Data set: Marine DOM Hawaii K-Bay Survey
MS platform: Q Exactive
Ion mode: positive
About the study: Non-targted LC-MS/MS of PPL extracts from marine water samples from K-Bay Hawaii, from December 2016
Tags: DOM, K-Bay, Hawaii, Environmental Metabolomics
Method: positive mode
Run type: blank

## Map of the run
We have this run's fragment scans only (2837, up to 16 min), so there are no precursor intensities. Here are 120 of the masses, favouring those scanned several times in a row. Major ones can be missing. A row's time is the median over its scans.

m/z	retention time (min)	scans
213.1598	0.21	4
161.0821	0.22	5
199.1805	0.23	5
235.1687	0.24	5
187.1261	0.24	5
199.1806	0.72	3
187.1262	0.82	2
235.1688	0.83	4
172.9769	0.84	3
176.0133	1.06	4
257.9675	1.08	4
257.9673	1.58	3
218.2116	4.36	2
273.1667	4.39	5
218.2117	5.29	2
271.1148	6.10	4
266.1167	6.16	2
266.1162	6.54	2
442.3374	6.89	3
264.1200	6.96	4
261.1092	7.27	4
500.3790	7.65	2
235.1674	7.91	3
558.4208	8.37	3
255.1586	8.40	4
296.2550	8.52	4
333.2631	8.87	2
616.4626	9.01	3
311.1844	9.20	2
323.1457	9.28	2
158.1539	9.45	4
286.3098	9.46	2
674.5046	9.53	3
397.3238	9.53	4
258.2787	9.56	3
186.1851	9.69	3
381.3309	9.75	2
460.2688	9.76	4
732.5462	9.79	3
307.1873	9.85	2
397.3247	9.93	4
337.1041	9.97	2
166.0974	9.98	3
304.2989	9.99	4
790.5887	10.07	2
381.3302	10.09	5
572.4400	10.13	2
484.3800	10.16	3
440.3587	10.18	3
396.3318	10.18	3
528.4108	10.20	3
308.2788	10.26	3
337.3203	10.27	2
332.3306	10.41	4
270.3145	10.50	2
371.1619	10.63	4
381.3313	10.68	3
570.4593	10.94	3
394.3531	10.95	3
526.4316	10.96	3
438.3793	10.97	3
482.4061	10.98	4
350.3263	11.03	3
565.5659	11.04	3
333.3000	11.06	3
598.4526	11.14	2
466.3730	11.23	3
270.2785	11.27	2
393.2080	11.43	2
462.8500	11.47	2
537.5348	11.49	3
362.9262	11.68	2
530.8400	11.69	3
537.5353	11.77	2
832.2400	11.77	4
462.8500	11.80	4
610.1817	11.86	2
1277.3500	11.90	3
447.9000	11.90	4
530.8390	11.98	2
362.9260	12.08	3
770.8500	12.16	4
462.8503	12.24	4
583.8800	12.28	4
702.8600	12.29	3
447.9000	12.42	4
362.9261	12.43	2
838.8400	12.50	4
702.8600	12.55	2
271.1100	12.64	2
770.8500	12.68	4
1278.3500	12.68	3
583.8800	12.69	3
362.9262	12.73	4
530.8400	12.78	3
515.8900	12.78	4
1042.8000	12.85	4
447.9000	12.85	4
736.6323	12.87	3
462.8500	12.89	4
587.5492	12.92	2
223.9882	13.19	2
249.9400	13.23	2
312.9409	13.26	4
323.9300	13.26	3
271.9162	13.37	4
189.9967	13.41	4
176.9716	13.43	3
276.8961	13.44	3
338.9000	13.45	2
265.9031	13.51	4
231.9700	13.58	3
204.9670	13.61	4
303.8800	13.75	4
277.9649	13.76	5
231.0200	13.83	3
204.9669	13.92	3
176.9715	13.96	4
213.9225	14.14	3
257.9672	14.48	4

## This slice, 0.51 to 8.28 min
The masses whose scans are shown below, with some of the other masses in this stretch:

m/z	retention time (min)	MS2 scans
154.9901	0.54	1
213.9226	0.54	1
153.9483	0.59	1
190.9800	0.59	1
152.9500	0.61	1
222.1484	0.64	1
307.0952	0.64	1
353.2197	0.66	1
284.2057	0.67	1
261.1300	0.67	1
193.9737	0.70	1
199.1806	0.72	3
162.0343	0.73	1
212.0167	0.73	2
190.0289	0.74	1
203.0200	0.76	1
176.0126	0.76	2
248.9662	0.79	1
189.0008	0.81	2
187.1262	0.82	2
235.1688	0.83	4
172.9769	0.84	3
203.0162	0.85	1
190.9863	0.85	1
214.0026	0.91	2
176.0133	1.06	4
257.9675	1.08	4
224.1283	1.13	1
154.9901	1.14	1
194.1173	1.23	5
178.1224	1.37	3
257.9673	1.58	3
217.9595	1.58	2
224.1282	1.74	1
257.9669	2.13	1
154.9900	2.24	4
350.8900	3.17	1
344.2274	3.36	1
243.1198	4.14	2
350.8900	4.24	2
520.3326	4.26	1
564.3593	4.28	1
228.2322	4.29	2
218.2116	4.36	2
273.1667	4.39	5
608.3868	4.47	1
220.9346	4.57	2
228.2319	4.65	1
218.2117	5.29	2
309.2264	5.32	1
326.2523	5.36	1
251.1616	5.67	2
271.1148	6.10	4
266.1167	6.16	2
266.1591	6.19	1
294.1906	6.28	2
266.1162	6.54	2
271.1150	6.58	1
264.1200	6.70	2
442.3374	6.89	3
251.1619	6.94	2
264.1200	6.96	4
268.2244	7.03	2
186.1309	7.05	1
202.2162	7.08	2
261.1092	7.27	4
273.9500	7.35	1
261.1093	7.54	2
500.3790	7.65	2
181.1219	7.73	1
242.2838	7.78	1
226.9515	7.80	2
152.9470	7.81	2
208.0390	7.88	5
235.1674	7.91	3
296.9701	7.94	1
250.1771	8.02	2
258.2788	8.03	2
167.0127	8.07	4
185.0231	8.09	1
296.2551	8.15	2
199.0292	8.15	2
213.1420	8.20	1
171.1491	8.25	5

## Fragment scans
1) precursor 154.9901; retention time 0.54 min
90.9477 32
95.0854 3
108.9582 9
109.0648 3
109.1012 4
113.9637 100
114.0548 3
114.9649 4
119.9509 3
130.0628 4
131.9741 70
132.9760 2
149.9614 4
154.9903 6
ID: Reads as iron adduct ion (FeC4H7N2O+). Confidence 0.92.

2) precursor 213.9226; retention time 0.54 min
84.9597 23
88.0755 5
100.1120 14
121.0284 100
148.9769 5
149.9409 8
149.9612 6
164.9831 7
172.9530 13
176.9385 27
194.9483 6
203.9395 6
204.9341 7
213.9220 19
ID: Reads as inorganic or metal-containing ion. This scan alone may not settle the call. Confidence 0.78.

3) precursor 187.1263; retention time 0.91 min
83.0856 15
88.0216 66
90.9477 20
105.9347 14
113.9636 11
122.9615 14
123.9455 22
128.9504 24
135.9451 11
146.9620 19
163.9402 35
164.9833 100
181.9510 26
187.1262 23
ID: Best ion formula, uncertain: C9H19N2S+. This spectrum alone may not be enough to confirm it. Much of the strong signal is not assigned to this ion.

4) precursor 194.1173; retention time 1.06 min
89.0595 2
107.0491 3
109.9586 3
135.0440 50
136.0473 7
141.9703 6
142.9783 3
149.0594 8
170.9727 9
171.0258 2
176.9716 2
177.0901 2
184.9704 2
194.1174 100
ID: Composition C11H16NO2+; not identified further. Confidence 0.99.
Annotated peaks:
194.1174 = C11H16NO2+ (precursor)
149.0594 = C9H9O2+
135.0440 = C8H7O2+
107.0491 = C7H7O+

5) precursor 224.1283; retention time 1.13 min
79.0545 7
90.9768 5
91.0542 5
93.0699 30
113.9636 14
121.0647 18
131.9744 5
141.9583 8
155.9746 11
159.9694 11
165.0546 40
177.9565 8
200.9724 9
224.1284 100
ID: Composition C12H18NO3+; not identified further. Confidence 0.99.
Annotated peaks:
224.1284 = C12H18NO3+ (precursor)
165.0546 = C9H9O3+
121.0647 = C8H9O+
93.0699 = C7H9+
91.0542 = C7H7+
79.0545 = C6H7+

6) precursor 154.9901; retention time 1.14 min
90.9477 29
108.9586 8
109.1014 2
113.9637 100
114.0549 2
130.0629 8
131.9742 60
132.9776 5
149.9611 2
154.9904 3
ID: Reads as inorganic or metal-containing ion. Confidence 0.80.

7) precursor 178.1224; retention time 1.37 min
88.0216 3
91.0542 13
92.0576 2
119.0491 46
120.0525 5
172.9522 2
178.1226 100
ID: Composition C11H16NO+; not identified further. Confidence 1.00.
Annotated peaks:
178.1226 = C11H16NO+ (precursor)
119.0491 = C8H7O+
91.0542 = C7H7+

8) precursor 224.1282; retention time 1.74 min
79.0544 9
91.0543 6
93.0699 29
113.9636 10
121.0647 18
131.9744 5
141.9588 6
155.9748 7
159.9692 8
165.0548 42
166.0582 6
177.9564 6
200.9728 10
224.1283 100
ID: Composition C12H18NO3+; not identified further. Confidence 0.99.
Annotated peaks:
224.1283 = C12H18NO3+ (precursor)
165.0548 = C9H9O3+
121.0647 = C8H9O+
93.0699 = C7H9+
91.0543 = C7H7+
79.0544 = C6H7+

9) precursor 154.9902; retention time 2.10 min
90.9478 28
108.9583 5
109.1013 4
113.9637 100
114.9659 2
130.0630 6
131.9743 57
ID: Reads as inorganic or metal-containing ion. Confidence 0.80.

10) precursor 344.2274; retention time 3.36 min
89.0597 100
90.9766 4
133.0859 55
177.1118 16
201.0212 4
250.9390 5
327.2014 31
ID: C14H30O8, seen as [M+NH4]+; assigned to heptaethylene glycol, OCCOCCOCCOCCOCCOCCOCCO. Confidence 0.95. Class: Organooxygen compounds.
Chance of each structure for C14H30O8 [M+NH4]+:
heptaethylene glycol, OCCOCCOCCOCCOCCOCCOCCO: 0.95
something else: 0.05
Annotated peaks:
327.2014 = C14H31O8+
177.1118 = C8H17O4+ (piece *CCOCCOCCOCCO)
133.0859 = C6H13O3+ (piece *CCOCCOCCO)
89.0597 = C4H9O2+ (piece *CCOCCO)

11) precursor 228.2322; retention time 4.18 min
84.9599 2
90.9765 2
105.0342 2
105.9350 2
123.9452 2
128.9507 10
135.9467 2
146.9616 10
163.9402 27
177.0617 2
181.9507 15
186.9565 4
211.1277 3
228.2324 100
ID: Reads as inorganic or metal-containing ion. Confidence 0.80.

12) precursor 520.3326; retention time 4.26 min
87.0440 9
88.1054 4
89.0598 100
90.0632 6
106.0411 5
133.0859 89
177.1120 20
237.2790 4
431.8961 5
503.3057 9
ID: undecaethylene glycol, C22H46O12, [M+NH4]+, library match (level 2). SMILES OCCOCCOCCOCCOCCOCCOCCOCCOCCOCCOCCO No standard was run, so an isomer is possible. Belongs to Organooxygen compounds.
Annotated peaks:
503.3057 = C22H47O12+
177.1120 = C8H17O4+ (piece *CCOCCOCCOCCO)
133.0859 = C6H13O3+ (piece *CCOCCOCCO)
89.0598 = C4H9O2+ (piece *CCOCCO)
87.0440 = C4H7O2+

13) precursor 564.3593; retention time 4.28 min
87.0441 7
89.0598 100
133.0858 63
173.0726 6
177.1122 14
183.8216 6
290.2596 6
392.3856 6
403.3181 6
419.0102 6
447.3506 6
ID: C24H50O13, seen as [M+NH4]+; assigned to dodecaethylene glycol, OCCOCCOCCOCCOCCOCCOCCOCCOCCOCCOCCOCCO. Confidence 0.95. Class: Organooxygen compounds.
Chance of each structure for C24H50O13 [M+NH4]+:
dodecaethylene glycol, OCCOCCOCCOCCOCCOCCOCCOCCOCCOCCOCCOCCO: 0.95
something else: 0.05
Annotated peaks:
177.1122 = C8H17O4+ (piece *CCOCCOCCOCCO)
133.0858 = C6H13O3+ (piece *CCOCCOCCO)
89.0598 = C4H9O2+ (piece *CCOCCO)
87.0441 = C4H7O2+

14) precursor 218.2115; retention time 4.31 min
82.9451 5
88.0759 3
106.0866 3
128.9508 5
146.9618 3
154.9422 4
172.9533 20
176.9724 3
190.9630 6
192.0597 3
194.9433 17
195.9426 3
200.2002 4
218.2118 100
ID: Best ion formula, uncertain: C12H28NO2+.

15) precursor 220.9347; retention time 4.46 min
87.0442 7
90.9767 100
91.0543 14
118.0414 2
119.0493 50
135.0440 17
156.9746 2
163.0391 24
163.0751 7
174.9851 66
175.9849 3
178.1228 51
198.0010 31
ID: No confident formula. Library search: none.

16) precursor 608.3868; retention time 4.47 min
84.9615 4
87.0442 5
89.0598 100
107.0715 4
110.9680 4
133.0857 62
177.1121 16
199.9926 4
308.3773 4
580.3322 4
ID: C26H54O14, seen as [M+NH4]+; assigned to HO-PEG13-OH, OCCOCCOCCOCCOCCOCCOCCOCCOCCOCCOCCOCCOCCO. Confidence 0.96. Class: Organooxygen compounds.
Chance of each structure for C26H54O14 [M+NH4]+:
HO-PEG13-OH, OCCOCCOCCOCCOCCOCCOCCOCCOCCOCCOCCOCCOCCO: 0.96
something else: 0.04
Annotated peaks:
177.1121 = C8H17O4+ (piece *CCOCCOCCOCCO)
133.0857 = C6H13O3+ (piece *CCOCCOCCO)
107.0715 = C4H11O3+ (piece *OCCOCCO)
89.0598 = C4H9O2+ (piece *CCOCCO)
87.0442 = C4H7O2+

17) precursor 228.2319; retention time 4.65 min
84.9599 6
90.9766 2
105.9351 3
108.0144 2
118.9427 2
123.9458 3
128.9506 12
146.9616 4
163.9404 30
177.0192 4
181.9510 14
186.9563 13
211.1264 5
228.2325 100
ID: Reads as inorganic or metal-containing ion. Confidence 0.80.

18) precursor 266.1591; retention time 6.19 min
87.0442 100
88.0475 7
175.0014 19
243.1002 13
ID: Formula candidates: C11H24NO6+ 0.10. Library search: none.

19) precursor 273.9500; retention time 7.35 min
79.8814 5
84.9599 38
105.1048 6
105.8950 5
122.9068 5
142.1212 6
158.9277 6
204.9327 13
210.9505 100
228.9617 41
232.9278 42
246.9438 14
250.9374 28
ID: Reads as inorganic or metal-containing ion. Confidence 0.80.

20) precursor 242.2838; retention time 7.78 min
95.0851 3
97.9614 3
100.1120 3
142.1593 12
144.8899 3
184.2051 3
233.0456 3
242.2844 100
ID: Composition C16H36N+; not identified further. Confidence 1.00. Class: Organonitrogen compounds.
Annotated peaks:
242.2844 = C16H36N+ (precursor)
184.2051 = C12H26N+
142.1593 = C9H20N+
100.1120 = C6H14N+

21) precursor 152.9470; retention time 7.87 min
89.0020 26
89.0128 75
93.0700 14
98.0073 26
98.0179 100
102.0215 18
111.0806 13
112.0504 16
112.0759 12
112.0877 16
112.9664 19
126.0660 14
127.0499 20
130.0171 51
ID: No confident formula. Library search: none.

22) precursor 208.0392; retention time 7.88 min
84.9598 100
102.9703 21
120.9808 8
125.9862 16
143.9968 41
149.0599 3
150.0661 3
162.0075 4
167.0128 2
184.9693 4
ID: Reads as calcium adduct ion (CaC7H10N3O2+). Confidence 0.80.

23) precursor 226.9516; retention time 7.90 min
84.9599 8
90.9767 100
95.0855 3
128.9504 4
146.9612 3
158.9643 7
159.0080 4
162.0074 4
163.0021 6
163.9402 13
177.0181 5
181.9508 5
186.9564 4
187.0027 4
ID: Reads as salt cluster ion. Confidence 0.80.

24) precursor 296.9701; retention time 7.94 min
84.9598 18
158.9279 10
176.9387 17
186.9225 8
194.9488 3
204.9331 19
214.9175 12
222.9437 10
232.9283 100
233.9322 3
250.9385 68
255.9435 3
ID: Reads as inorganic or metal-containing ion. Confidence 0.80.

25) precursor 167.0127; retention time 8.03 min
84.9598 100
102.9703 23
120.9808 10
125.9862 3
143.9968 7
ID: Reads as inorganic or metal-containing ion. Confidence 0.80.

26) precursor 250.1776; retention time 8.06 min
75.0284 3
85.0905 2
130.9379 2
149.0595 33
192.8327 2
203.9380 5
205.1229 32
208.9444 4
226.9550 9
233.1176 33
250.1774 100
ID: Composition C13H25NNaO2+; not identified further. Another ion of the same compound would help confirm this.

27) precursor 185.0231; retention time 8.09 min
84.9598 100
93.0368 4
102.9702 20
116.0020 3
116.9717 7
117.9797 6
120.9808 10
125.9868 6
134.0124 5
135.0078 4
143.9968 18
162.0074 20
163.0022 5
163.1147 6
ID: Reads as calcium adduct ion (CaC5H9N2O3+). Confidence 0.93.

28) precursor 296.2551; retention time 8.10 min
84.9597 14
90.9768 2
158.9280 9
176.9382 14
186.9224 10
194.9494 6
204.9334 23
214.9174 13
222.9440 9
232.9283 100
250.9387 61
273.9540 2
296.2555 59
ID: Reads as inorganic or metal-containing ion. Confidence 0.80.

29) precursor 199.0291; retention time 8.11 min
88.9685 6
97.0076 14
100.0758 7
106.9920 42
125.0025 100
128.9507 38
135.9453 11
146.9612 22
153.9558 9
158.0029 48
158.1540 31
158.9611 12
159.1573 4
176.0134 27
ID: Reads as iron adduct ion (FeC7H13NO2+). This scan alone may not settle the call. Confidence 0.95.

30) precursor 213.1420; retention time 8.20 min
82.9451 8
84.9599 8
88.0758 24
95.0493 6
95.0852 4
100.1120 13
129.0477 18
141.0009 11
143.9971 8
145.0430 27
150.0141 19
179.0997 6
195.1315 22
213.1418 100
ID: Mass differences fit H2O to 195.1315. No confident formula. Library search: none.

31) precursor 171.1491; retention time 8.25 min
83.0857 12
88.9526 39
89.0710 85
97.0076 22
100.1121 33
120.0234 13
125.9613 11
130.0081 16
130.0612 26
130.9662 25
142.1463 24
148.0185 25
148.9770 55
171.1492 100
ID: Likely formula C9H18N2O ([M+H]+, ion C9H19N2O+).

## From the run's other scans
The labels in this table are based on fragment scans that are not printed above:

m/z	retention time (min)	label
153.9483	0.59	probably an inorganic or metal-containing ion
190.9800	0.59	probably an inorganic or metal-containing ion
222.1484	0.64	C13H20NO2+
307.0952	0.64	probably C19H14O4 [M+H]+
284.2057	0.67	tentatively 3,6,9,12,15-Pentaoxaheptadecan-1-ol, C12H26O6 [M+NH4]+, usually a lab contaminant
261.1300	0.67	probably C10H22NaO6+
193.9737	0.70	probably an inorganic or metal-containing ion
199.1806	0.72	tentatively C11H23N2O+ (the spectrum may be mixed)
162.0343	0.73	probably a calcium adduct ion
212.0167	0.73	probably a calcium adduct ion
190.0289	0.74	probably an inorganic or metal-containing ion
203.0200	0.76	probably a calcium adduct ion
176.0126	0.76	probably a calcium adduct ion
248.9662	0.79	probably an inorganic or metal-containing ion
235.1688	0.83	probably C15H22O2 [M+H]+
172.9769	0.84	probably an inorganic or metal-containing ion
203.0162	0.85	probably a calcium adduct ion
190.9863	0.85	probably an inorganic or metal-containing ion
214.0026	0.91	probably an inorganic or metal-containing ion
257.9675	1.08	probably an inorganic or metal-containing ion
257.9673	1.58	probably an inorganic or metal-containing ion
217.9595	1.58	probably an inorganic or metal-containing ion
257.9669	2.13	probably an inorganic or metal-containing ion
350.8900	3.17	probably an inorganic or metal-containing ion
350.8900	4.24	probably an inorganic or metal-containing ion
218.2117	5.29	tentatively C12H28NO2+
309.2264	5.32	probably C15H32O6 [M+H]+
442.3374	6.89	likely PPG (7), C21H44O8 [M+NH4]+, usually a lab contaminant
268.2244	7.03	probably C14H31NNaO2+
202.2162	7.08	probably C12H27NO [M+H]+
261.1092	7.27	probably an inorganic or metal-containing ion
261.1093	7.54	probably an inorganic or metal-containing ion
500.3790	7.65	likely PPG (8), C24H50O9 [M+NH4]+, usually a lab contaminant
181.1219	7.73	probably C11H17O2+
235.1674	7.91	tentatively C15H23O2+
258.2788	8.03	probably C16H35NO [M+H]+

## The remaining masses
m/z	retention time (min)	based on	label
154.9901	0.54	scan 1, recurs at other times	probably an iron adduct ion (perhaps background, or a peak's tail)
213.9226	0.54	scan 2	probably an inorganic or metal-containing ion
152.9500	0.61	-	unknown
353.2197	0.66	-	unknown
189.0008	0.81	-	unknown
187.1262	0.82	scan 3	tentatively C9H19N2S+ (the spectrum may be mixed)
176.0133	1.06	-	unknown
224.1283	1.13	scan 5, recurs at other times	C12H18NO3+ (perhaps background, or a peak's tail)
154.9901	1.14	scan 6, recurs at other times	probably an inorganic or metal-containing ion (perhaps background, or a peak's tail)
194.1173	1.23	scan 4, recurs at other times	C11H16NO2+ (perhaps background, or a peak's tail)
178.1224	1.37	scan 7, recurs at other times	C11H16NO+ (perhaps background, or a peak's tail)
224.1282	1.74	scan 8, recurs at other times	C12H18NO3+ (perhaps background, or a peak's tail)
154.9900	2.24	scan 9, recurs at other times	probably an inorganic or metal-containing ion (perhaps background, or a peak's tail)
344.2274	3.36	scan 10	heptaethylene glycol, C14H30O8 [M+NH4]+, usually a lab contaminant
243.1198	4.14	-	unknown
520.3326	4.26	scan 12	putatively undecaethylene glycol, C22H46O12 [M+NH4]+, usually a lab contaminant
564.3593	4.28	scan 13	dodecaethylene glycol, C24H50O13 [M+NH4]+, usually a lab contaminant
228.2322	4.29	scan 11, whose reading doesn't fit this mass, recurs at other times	unknown (perhaps background, or a peak's tail)
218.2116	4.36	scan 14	tentatively C12H28NO2+
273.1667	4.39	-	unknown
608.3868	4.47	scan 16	HO-PEG13-OH, C26H54O14 [M+NH4]+, usually a lab contaminant
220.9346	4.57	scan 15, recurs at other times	unknown (perhaps background, or a peak's tail)
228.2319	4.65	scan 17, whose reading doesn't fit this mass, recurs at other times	unknown (perhaps background, or a peak's tail)
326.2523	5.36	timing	probably [M+NH4]+ of the molecule that gives 309.2264 (C15H32O6)
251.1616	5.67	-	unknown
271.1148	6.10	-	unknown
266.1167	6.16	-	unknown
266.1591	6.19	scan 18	unknown
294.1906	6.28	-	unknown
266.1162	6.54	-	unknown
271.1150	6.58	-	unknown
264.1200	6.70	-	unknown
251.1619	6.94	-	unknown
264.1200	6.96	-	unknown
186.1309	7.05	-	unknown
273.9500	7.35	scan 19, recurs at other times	probably an inorganic or metal-containing ion (perhaps background, or a peak's tail)
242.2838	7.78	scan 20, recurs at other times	C16H36N+ (perhaps background, or a peak's tail)
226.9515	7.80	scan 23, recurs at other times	probably a salt cluster ion (perhaps background, or a peak's tail)
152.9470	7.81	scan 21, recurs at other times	unknown (perhaps background, or a peak's tail)
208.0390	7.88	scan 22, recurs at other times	probably a calcium adduct ion (perhaps background, or a peak's tail)
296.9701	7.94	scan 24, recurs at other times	probably an inorganic or metal-containing ion (perhaps background, or a peak's tail)
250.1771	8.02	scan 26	probably C13H25NNaO2+
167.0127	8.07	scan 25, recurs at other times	probably an inorganic or metal-containing ion (perhaps background, or a peak's tail)
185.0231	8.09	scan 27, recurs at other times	probably a calcium adduct ion (perhaps background, or a peak's tail)
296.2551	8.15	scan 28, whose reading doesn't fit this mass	unknown
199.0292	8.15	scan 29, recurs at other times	probably an iron adduct ion (perhaps background, or a peak's tail)
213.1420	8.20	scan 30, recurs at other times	unknown (perhaps background, or a peak's tail)
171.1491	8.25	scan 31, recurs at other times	probably C9H18N2O [M+H]+ (perhaps background, or a peak's tail)

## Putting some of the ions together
- At 5.32 min, 2 masses probably come from one molecule, C15H32O6: 309.2264 [M+H]+ and 326.2523 [M+NH4]+.